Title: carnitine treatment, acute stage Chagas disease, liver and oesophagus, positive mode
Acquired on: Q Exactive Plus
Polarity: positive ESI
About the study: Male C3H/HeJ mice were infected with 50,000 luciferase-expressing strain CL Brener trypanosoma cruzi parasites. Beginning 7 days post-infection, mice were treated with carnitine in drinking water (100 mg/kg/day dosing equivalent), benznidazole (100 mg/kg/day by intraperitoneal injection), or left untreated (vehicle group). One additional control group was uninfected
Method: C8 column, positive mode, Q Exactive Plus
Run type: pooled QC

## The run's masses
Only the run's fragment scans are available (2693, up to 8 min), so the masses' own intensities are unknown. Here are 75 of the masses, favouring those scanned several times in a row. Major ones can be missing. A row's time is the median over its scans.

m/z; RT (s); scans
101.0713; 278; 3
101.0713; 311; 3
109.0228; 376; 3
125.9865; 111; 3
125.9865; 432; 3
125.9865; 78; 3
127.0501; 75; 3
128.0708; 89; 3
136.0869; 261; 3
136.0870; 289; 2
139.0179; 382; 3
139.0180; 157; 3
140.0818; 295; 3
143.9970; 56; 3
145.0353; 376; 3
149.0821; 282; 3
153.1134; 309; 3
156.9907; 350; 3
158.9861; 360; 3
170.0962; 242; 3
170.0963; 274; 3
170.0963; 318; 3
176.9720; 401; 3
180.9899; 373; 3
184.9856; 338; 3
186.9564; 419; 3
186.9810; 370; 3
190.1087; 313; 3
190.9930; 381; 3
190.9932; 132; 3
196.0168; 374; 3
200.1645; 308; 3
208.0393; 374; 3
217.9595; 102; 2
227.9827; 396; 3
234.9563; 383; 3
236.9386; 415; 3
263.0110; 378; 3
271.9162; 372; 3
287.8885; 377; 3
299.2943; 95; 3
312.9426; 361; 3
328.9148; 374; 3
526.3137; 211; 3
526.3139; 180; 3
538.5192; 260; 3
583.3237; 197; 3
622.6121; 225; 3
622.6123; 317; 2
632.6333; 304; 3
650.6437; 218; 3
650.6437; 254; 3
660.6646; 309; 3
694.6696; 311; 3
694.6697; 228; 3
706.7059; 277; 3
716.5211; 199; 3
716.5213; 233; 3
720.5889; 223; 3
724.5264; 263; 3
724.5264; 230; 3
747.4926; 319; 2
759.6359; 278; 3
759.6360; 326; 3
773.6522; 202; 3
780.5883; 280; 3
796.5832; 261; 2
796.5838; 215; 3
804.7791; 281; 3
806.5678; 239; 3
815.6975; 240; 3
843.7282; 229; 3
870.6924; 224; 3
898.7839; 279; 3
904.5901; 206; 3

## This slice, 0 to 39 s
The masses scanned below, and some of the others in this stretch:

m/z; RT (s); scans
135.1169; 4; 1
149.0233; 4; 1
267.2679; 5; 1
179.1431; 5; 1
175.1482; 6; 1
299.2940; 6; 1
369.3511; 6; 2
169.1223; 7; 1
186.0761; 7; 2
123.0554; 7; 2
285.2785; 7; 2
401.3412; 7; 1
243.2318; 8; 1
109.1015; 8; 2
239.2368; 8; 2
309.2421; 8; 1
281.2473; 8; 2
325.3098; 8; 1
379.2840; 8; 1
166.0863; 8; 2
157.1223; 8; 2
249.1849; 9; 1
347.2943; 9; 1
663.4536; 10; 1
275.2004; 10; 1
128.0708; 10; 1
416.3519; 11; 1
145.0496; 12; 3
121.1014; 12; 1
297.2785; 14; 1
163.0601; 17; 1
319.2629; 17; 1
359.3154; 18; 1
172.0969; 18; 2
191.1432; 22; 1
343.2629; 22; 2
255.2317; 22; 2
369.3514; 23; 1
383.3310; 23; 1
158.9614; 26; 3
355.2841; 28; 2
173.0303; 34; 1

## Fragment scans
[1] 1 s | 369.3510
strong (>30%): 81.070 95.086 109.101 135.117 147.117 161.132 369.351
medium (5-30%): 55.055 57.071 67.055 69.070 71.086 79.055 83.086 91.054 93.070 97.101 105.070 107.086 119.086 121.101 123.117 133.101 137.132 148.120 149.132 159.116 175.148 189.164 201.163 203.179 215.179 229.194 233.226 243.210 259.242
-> Assigned product ions: 147.117 C11H15+, 95.086 C7H11+, 81.070 C6H9+. Ion formula C27H45+; adduct and structure open. Class: Steroids and steroid derivatives.

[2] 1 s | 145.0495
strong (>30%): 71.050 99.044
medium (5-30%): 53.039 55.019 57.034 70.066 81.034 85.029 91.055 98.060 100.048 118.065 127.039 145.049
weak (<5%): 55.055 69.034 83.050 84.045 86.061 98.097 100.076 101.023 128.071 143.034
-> Assigned ions: 127.039 C6H7O3+, 99.044 C5H7O2+, 71.050 C4H7O+. Ion formula C6H9O4+; adduct and structure open.

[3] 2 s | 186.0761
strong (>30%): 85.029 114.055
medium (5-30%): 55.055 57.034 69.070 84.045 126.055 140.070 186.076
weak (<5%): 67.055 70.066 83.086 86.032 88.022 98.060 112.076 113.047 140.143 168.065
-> Fragments: 126.055 C6H8NO2+, 114.055 C5H8NO2+, 85.029 C4H5O2+, 84.045 C4H6NO+. Ion formula C8H12NO4+; adduct and structure open.

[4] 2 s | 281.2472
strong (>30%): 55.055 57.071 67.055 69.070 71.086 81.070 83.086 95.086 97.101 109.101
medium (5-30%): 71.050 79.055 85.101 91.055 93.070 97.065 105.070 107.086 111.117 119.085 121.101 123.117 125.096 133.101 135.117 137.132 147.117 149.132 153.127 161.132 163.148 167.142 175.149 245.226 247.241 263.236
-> Assigned ions: 83.086 C6H11+, 81.070 C6H9+, 69.070 C5H9+. Ion formula C18H33O2+; adduct and structure open. Class: Fatty Acyls.

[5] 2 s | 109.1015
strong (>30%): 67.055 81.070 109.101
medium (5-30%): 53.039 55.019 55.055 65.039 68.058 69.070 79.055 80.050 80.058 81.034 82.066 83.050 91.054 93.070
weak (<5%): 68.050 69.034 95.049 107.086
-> Fragments: 81.070 C6H9+, 67.055 C5H7+. Ion formula C8H13+; adduct and structure open.

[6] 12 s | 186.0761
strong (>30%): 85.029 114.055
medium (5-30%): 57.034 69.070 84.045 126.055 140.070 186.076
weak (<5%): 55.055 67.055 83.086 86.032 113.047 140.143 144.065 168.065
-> Fragments: 114.055 C5H8NO2+, 85.029 C4H5O2+. Ion formula C8H12NO4+; adduct and structure open.

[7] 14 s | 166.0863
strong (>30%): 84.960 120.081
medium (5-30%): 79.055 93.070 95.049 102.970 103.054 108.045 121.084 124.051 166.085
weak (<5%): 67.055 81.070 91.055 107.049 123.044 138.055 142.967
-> Peaks explained: 120.081 C8H10N+, 108.045 C6H6NO+. Likely formula C9H11NO2 ([M+H]+, ion C9H12NO2+).
Chance of each structure for C9H11NO2 [M+H]+: 49% Phenylalanine, NC(Cc1ccccc1)C(=O)O | 51% not listed

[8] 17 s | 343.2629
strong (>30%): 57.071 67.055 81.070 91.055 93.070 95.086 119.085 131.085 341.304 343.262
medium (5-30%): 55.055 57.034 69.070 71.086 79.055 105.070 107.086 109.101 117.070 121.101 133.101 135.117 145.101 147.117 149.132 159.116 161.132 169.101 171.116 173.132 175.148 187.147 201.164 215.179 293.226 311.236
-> Assigned product ions: 131.085 C10H11+, 95.086 C7H11+, 93.070 C7H9+, 81.070 C6H9+, 67.055 C5H7+, 57.071 C4H9+. Ion formula C23H35O2+; adduct and structure open.

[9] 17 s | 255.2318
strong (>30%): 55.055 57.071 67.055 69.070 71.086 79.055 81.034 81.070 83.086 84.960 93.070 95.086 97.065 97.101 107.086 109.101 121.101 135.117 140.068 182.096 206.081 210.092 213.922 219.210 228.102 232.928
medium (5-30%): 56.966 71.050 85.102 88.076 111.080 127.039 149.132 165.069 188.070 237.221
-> Assigned ions: 81.070 C6H9+, 69.070 C5H9+, 57.071 C4H9+, 55.055 C4H7+. Ion formula C16H31O2+; adduct and structure open. Class: Fatty Acyls.

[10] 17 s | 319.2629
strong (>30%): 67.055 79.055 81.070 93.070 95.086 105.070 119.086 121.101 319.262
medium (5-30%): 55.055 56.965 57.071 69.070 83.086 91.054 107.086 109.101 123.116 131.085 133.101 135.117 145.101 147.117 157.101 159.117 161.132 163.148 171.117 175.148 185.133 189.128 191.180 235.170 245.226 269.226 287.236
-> Peaks explained: 95.086 C7H11+, 93.070 C7H9+. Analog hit: FA 18:3;O | [M+H-H2O]+ | delta +42.0470 | +C3H6. Ion formula C21H35O2+. Probably C3H6 more (longer chain); the site is not known. The formula is firmer than the structure.

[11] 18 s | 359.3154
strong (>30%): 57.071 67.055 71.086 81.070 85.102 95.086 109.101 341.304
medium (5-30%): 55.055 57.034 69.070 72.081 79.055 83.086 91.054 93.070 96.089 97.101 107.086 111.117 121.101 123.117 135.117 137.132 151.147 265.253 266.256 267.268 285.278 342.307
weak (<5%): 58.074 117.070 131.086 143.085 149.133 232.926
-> Assigned product ions: 95.086 C7H11+, 71.086 C5H11+, 57.071 C4H9+. Likely formula C21H42O4 ([M+H]+, ion C21H43O4+). Class: Glycerolipids.

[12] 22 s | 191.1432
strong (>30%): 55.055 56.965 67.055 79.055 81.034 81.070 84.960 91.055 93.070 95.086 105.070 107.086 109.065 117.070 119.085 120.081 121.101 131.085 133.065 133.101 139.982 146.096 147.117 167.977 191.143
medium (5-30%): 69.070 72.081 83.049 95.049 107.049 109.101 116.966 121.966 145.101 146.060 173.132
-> Fragment formulas: 105.070 C8H9+, 91.055 C7H7+. Level 4: C13H19O+.

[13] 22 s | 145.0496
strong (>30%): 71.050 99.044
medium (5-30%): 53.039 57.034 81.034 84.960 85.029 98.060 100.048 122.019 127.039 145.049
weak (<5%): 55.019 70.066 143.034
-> Assigned ions: 127.039 C6H7O3+, 99.044 C5H7O2+, 81.034 C5H5O+, 71.050 C4H7O+. Ion formula C6H9O4+; adduct and structure open.

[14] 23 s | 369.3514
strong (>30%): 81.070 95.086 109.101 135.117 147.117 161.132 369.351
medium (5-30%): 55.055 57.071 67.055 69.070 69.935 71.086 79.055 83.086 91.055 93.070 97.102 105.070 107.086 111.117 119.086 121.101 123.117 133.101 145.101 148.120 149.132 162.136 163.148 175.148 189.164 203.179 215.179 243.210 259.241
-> Ion formula C27H45+; adduct and structure open.

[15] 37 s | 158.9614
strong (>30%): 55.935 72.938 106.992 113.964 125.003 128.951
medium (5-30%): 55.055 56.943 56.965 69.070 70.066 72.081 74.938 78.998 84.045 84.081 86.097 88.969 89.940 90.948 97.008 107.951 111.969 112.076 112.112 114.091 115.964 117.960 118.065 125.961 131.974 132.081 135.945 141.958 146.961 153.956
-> Likely salt cluster ion.

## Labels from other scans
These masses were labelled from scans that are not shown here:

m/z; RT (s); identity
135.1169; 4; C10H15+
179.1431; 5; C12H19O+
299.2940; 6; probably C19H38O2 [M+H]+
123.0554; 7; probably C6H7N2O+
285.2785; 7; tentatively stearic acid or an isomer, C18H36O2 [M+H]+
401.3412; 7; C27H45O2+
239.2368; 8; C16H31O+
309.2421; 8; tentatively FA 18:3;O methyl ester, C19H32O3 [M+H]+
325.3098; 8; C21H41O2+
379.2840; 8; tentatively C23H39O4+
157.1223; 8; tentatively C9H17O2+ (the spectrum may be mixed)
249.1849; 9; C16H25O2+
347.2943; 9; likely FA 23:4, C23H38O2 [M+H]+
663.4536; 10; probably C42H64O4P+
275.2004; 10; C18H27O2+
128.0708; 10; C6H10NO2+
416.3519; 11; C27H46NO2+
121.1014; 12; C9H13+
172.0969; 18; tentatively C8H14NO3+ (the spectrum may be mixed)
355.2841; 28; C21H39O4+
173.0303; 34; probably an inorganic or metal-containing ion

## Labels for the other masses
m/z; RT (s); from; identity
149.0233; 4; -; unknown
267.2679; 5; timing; probably [M+H-H2O]+ of the molecule that gives 285.2785 (tentatively stearic acid or an isomer)
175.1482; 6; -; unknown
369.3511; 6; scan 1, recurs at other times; C27H45+ (perhaps background, or a peak's tail)
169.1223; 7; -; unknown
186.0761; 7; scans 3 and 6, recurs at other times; C8H12NO4+ (perhaps background, or a peak's tail)
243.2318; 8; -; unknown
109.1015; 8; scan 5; C8H13+
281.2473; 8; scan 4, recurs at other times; C18H33O2+ (perhaps background, or a peak's tail)
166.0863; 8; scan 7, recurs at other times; probably C9H11NO2 [M+H]+ (perhaps background, or a peak's tail)
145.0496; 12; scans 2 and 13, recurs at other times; C6H9O4+ (perhaps background, or a peak's tail)
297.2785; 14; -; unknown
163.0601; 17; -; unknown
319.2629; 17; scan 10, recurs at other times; C21H35O2+ (perhaps background, or a peak's tail)
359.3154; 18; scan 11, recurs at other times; probably C21H42O4 [M+H]+ (perhaps background, or a peak's tail)
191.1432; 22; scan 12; C13H19O+
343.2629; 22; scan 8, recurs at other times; C23H35O2+ (perhaps background, or a peak's tail)
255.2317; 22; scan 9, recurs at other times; C16H31O2+ (perhaps background, or a peak's tail)
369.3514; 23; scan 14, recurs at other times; C27H45+ (perhaps background, or a peak's tail)
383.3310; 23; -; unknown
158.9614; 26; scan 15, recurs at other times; probably a salt cluster ion (perhaps background, or a peak's tail)

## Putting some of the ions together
- At 7 s, 2 masses probably come from one molecule, tentatively stearic acid or an isomer (C18H36O2): 285.2785 [M+H]+ and 267.2679 [M+H-H2O]+.